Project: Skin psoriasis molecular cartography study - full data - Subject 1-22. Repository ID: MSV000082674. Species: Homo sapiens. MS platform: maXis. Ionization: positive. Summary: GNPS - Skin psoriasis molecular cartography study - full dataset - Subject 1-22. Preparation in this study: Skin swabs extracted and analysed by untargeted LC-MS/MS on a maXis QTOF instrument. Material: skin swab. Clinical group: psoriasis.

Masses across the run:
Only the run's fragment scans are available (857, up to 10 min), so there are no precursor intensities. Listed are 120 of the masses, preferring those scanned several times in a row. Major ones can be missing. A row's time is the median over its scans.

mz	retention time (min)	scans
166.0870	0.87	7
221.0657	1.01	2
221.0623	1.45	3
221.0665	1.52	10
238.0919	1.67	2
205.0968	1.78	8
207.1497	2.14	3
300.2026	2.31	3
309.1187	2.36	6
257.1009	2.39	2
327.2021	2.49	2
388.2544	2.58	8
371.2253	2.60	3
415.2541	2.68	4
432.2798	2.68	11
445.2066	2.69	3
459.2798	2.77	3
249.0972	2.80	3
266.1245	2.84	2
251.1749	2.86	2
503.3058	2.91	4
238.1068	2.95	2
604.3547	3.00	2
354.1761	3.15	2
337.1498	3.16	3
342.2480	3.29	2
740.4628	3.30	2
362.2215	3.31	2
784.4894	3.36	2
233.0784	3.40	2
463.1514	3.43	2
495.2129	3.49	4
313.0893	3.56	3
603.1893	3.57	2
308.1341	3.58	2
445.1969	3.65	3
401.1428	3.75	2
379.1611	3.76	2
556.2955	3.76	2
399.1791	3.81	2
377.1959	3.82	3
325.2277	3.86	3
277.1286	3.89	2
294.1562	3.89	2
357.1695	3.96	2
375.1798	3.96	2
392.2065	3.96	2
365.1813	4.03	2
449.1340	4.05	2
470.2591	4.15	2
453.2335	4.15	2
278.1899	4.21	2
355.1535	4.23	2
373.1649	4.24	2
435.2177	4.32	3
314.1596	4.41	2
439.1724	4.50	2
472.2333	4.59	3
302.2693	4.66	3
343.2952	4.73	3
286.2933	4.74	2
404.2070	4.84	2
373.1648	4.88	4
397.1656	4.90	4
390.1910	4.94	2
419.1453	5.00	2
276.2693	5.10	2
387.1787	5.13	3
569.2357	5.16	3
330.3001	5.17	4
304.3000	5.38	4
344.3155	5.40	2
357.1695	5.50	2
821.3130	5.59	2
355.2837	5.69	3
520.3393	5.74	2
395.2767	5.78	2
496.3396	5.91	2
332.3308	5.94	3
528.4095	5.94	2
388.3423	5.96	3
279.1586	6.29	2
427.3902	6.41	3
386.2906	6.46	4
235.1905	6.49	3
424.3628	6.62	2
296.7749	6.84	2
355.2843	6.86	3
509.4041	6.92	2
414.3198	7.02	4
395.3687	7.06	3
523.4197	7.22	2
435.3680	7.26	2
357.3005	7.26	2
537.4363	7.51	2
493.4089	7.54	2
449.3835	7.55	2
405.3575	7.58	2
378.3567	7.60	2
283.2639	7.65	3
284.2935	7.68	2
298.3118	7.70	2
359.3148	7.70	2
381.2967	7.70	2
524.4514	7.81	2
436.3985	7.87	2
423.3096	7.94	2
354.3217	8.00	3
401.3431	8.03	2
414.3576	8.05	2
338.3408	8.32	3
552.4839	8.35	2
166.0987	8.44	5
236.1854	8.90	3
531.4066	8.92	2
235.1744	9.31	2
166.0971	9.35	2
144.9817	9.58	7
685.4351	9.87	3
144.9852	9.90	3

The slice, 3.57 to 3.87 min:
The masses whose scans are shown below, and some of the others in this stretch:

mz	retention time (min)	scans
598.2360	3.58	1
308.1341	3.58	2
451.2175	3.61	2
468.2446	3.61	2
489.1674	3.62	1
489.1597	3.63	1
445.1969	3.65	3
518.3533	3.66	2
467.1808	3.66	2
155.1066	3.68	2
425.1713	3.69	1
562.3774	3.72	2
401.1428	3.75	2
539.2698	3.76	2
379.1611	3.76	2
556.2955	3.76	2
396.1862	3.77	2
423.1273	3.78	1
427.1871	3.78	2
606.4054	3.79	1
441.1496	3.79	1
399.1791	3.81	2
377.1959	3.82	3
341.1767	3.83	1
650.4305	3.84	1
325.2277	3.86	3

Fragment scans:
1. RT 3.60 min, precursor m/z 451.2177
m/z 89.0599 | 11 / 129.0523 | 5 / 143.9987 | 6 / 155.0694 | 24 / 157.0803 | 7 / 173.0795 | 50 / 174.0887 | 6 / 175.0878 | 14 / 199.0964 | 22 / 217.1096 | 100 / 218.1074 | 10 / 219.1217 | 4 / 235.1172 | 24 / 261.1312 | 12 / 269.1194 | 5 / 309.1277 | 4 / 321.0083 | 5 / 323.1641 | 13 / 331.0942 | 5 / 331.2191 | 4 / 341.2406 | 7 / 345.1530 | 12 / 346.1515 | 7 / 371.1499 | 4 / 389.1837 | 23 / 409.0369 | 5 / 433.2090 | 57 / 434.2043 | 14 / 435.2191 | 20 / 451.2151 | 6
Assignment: Peaks explained: 433.2090 C20H33O10+, 235.1172 C10H19O6+. Best ion formula, uncertain: C20H35O11+.

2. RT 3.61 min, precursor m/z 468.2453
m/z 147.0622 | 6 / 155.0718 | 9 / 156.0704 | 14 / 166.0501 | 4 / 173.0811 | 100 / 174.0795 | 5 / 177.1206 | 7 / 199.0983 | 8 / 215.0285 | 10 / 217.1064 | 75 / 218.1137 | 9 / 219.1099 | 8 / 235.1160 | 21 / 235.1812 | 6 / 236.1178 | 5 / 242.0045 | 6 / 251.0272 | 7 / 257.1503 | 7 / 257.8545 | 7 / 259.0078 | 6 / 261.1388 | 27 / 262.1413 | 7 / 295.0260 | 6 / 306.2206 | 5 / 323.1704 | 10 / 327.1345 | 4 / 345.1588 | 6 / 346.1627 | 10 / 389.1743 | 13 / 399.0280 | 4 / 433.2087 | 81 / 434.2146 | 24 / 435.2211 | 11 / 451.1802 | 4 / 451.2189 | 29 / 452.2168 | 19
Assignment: Fragments: 433.2087 C20H33O10+, 173.0811 C8H13O4+. Ion C20H38NO11+, likely [M+NH4]+ of C20H34O11; structure open. Estimated probability 0.95.
Ranked candidates for C20H34O11 [M+NH4]+: O=C(O)CCCCC(=O)OCCOCCOC(=O)CCCCC(=O)OCCOCCO (in silico), p=0.06; O=C(O)CCCCC(=O)OCCOCCOCCOCCOC(=O)CCCCC(=O)O, p=0.04; other, p=0.90

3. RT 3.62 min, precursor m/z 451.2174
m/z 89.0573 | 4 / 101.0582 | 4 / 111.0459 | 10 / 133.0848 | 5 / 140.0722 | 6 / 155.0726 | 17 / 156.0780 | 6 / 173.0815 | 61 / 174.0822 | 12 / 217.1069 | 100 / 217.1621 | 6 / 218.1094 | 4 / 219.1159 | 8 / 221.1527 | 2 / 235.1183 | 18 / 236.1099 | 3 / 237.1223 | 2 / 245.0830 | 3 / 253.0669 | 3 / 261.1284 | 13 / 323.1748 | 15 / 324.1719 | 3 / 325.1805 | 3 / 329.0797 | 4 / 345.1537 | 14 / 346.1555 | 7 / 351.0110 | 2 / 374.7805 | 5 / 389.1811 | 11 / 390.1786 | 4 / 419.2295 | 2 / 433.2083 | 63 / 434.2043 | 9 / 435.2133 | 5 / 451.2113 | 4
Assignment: Elutes with scan 2, and the two masses fit one molecule, C20H34O11, as [M+NH4]+ there and [M+H]+ here. That would make the ion C20H35O11+.
Ranked candidates for C20H34O11 [M+H]+: O=C(O)CCCCC(=O)OCCOCCOC(=O)CCCCC(=O)OCCOCCO (in silico), p=0.08; O=C(CCCCC(=O)OCCOCCOC(=O)CCCCC(=O)OCCO)OCCO (in silico), p=0.06; other, p=0.86

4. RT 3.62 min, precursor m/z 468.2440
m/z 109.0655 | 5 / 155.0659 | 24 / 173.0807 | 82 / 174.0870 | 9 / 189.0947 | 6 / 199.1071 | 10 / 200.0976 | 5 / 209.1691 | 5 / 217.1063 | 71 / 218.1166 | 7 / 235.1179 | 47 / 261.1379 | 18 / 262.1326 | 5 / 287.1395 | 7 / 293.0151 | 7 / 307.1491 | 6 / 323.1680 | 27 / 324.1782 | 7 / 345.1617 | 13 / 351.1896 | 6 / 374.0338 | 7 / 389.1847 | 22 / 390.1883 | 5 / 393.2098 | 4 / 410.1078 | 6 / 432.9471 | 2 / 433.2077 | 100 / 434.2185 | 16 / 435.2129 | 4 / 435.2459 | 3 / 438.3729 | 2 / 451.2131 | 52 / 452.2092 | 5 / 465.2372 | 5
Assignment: Ion C20H38NO11+, likely [M+NH4]+ of C20H34O11; structure open. This scan alone may not settle the call. Estimated probability 0.93.

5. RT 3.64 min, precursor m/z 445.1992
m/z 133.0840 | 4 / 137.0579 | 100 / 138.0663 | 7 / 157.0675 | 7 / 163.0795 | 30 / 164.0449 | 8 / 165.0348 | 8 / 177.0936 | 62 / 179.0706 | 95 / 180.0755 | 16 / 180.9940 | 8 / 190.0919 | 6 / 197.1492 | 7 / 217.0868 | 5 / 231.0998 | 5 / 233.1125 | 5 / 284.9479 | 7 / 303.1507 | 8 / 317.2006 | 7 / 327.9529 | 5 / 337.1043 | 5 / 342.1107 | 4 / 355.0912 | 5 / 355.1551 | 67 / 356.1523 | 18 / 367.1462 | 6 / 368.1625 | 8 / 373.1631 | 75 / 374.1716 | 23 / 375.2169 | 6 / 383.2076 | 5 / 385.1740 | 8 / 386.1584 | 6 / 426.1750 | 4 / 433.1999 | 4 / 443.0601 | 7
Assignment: Best ion formula, uncertain: C23H29N2O7+. This scan alone may not settle the call. Estimated probability 0.68.

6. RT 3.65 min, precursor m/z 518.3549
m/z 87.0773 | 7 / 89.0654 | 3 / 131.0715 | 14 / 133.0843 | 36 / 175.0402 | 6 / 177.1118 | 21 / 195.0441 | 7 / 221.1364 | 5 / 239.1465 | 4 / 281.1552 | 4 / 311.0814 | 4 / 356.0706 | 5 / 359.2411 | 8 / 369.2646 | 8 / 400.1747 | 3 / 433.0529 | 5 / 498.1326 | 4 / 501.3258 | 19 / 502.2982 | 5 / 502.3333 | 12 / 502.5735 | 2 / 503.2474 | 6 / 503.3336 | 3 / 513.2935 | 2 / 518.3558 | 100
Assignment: Peaks explained: 501.3258 C23H49O11+, 369.2646 C21H37O5+, 177.1118 C8H17O4+, 131.0715 C6H11O3+. Best ion formula, uncertain: C23H52NO11+.

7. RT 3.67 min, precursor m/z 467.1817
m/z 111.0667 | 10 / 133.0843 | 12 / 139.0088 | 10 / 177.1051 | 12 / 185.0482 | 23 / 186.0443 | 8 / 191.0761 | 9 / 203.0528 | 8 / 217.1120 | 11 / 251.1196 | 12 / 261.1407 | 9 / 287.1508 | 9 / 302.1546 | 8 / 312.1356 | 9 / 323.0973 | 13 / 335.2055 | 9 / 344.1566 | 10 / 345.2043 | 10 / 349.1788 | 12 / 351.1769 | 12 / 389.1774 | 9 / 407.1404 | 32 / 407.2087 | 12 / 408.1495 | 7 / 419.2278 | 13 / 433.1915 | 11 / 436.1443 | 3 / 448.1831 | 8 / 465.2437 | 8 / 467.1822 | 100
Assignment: Best ion formula, uncertain: C23H28N2NaO7+. This ion alone may not settle the call.

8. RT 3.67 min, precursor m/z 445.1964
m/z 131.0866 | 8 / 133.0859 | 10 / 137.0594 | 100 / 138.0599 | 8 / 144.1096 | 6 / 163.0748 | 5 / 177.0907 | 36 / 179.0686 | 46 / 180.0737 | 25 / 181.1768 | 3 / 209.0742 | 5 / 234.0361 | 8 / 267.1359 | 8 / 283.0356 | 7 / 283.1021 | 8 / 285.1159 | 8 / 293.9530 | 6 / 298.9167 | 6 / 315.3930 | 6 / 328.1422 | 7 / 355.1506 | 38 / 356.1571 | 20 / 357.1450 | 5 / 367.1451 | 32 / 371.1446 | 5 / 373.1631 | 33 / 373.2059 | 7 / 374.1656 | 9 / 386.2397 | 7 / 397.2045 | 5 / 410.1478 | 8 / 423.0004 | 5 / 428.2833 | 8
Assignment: Peaks explained: 373.1631 C21H25O6+, 355.1506 C16H23N2O7+, 177.0907 C11H13O2+, 137.0594 C8H9O2+. Best ion formula, uncertain: C23H29N2O7+. Estimated probability 0.53.

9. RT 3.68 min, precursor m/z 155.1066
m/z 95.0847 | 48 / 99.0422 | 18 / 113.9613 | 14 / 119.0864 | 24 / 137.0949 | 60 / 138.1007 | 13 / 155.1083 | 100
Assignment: Mass differences fit 2 H2O to 119.0864, C2H4O2 to 95.0847.

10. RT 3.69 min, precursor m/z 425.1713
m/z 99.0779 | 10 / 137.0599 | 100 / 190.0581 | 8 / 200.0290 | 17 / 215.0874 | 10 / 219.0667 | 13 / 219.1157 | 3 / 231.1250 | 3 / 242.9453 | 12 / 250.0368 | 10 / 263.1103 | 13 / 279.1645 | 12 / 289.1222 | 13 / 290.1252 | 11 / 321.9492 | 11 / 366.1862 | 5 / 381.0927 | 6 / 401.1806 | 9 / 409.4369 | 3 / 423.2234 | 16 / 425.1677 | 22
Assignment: Unassigned.

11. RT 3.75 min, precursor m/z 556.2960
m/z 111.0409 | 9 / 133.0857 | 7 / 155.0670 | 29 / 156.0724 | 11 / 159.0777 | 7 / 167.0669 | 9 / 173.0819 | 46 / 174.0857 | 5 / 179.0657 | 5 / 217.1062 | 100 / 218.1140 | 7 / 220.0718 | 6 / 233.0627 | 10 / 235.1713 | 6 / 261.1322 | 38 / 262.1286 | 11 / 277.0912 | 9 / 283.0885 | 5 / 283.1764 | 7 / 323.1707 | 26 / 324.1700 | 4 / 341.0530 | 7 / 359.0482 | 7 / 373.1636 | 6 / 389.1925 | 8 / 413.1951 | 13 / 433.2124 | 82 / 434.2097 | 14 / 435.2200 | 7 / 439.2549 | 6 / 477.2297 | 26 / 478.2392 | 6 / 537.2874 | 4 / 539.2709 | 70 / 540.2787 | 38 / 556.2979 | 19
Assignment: Peaks explained: 539.2709 C24H43O13+, 477.2297 C22H37O11+, 323.1707 C14H27O8+, 261.1322 C12H21O6+, 217.1062 C10H17O5+, 173.0819 C8H13O4+. Composition C24H46NO13+; not identified further. Estimated probability 0.99.

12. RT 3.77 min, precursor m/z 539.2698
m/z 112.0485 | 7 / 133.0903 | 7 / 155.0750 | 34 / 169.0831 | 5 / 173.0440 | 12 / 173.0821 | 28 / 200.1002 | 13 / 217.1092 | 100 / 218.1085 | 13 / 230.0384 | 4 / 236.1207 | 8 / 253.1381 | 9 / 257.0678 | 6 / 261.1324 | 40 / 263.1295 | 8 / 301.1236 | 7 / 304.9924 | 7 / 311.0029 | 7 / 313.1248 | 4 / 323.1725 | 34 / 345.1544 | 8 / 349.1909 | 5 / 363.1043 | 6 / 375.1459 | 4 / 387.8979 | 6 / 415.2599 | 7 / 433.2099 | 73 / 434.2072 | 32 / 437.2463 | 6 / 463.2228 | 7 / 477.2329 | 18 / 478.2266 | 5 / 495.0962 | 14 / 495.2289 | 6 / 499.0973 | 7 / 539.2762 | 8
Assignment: Ion C24H43O13+, likely [M+H]+ of C24H42O13; structure open. This scan alone may not settle the call. Estimated probability 0.90.
Ranked candidates for C24H42O13 [M+H]+: O=C(CCCCC(=O)OCCOCCOC(=O)CCCCC(=O)OCCOCCO)OCCOCCO (in silico), p=0.11; other, p=0.89

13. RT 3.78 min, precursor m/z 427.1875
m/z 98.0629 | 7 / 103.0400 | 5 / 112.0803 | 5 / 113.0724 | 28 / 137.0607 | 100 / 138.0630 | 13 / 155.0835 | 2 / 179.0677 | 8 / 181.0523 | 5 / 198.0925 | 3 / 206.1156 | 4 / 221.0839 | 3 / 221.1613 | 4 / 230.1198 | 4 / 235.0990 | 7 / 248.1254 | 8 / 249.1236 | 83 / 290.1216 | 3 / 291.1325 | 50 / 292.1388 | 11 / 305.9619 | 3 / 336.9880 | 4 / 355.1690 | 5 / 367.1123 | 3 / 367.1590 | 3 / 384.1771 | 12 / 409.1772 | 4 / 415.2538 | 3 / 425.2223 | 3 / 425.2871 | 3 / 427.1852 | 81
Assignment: Assigned product ions: 291.1325 C15H19N2O4+, 249.1236 C13H17N2O3+, 179.0677 C5H11N2O5+, 137.0607 C8H9O2+. Best ion formula, uncertain: C23H27N2O6+. Estimated probability 0.54.

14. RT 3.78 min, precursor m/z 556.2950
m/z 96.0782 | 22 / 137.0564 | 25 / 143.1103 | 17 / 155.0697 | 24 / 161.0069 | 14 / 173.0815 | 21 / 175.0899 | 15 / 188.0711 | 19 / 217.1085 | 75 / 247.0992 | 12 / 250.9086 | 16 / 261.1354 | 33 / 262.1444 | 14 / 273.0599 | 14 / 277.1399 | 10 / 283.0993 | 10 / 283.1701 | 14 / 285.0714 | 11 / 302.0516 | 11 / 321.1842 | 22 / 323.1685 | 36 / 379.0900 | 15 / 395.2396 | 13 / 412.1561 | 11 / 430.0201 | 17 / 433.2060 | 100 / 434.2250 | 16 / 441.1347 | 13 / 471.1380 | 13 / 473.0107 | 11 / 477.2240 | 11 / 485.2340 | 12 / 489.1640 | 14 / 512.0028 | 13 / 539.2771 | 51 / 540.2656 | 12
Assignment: Appears at about the same time as scan 12, and together they fit one molecule, C24H42O13, as [M+H]+ there and [M+NH4]+ here. That would make the ion C24H46NO13+.

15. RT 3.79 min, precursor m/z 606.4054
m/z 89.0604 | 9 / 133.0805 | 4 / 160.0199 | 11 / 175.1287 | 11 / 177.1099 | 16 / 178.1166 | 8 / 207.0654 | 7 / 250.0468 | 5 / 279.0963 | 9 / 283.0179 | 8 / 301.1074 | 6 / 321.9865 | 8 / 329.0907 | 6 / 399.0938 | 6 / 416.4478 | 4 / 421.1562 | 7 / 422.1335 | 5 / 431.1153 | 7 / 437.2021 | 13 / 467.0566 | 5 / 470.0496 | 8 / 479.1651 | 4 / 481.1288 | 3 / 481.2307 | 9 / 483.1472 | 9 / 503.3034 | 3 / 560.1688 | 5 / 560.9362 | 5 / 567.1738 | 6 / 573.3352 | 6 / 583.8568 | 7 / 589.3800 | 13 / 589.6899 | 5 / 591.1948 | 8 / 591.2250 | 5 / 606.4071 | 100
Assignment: Mass differences fit NH3 to 589.3800. Low-mass fragments fit 89.0604 C4H9O2+.

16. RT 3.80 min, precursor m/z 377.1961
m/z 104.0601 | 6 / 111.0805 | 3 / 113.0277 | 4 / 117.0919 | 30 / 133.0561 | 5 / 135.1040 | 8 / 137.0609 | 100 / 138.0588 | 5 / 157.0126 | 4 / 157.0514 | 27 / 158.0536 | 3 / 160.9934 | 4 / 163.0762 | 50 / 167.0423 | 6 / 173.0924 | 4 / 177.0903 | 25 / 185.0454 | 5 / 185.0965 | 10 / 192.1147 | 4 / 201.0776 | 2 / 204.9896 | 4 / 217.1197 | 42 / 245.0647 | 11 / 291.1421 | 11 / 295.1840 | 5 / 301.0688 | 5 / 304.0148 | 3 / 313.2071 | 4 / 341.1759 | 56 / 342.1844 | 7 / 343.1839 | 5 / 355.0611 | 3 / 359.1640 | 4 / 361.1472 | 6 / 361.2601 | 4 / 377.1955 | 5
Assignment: Peaks explained: 341.1759 C21H25O4+, 185.0965 C13H13O+, 177.0903 C11H13O2+, 163.0762 C10H11O2+, 137.0609 C8H9O2+, 117.0919 C6H13O2+. [M+H]+ of C21H28O6; best candidate, uncertain: Octahydrocurcumin, COc1cc(CCC(O)CC(O)CCc2ccc(O)c(OC)c2)ccc1O. Estimated probability 0.64.
Ranked candidates for C21H28O6 [M+H]+: Octahydrocurcumin, COc1cc(CCC(O)CC(O)CCc2ccc(O)c(OC)c2)ccc1O, p=0.64; other, p=0.36

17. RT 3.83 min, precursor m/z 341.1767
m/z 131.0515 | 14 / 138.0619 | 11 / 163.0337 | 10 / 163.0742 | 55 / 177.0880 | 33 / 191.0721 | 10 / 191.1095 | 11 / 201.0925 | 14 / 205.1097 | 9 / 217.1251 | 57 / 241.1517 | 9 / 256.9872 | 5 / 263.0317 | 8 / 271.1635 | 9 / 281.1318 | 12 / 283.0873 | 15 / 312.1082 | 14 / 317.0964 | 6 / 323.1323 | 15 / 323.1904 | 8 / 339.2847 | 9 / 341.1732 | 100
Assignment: Best ion formula, uncertain: C21H25O4+. May be an in-source fragment. Much of the strong signal is not assigned to this ion.

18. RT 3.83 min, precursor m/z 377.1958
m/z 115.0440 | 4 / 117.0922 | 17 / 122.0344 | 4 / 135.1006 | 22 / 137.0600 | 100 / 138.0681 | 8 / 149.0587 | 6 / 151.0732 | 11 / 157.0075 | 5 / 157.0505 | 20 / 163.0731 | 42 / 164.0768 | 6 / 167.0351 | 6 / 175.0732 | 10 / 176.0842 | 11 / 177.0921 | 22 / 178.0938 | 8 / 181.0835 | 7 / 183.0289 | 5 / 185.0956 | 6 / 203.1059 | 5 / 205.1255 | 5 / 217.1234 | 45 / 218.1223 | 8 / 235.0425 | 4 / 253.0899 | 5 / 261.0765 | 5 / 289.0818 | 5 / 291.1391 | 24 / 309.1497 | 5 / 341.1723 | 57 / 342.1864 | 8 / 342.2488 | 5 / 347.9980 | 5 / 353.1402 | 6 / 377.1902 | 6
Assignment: Ion C21H29O6+, likely [M+H]+ of C21H28O6; structure open. This scan alone may not settle the call. Estimated probability 0.77.
Ranked candidates for C21H28O6 [M+H]+: Octahydrocurcumin, COc1cc(CCC(O)CC(O)CCc2ccc(O)c(OC)c2)ccc1O, p=0.13; COc1cc(CCC(O)CC(O)CCc2ccc(O)c(CO)c2)ccc1O, p=0.05; other, p=0.82

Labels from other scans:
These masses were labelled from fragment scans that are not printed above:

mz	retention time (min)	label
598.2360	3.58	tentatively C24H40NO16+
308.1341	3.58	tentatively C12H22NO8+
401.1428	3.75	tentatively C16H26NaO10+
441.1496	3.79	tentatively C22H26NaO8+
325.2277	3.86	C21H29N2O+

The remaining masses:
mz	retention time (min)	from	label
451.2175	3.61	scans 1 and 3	probably C20H34O11 [M+H]+
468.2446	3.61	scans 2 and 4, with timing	probably [M+NH4]+ of the molecule that gives 451.2175 (C20H34O11)
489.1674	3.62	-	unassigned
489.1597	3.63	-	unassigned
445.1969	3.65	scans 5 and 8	tentatively C23H29N2O7+
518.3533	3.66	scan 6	tentatively C23H52NO11+, in a PEG-type series, so probably a contaminant
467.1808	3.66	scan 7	tentatively C23H28N2NaO7+
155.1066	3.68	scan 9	unassigned
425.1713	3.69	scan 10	unassigned
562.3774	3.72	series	likely a PEG-type polymer or detergent, in a series 44.026 Da apart in neutral mass
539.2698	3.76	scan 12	probably C24H42O13 [M+H]+
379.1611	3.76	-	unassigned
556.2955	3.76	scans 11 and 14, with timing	probably [M+NH4]+ of the molecule that gives 539.2698 (C24H42O13)
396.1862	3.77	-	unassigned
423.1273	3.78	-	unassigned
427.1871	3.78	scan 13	tentatively C23H27N2O6+
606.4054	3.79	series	likely a PEG-type polymer or detergent, in a series 44.026 Da apart in neutral mass
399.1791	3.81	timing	probably [M+Na]+ of the molecule that gives 377.1959 (tentatively Octahydrocurcumin)
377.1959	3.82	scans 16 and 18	tentatively Octahydrocurcumin, C21H28O6 [M+H]+
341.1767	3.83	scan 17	tentatively C21H25O4+ (the spectrum may be mixed)
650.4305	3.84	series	likely a PEG-type polymer or detergent, in a series 44.026 Da apart in neutral mass

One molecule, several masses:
- At 3.61 min, 2 masses probably come from one molecule, C20H34O11: 451.2175 [M+H]+ and 468.2446 [M+NH4]+.
- At 3.76 min, 2 masses probably come from one molecule, C24H42O13: 539.2698 [M+H]+ and 556.2955 [M+NH4]+.
- At 3.82 min, 2 masses probably come from one molecule, tentatively Octahydrocurcumin (C21H28O6): 377.1959 [M+H]+ and 399.1791 [M+Na]+.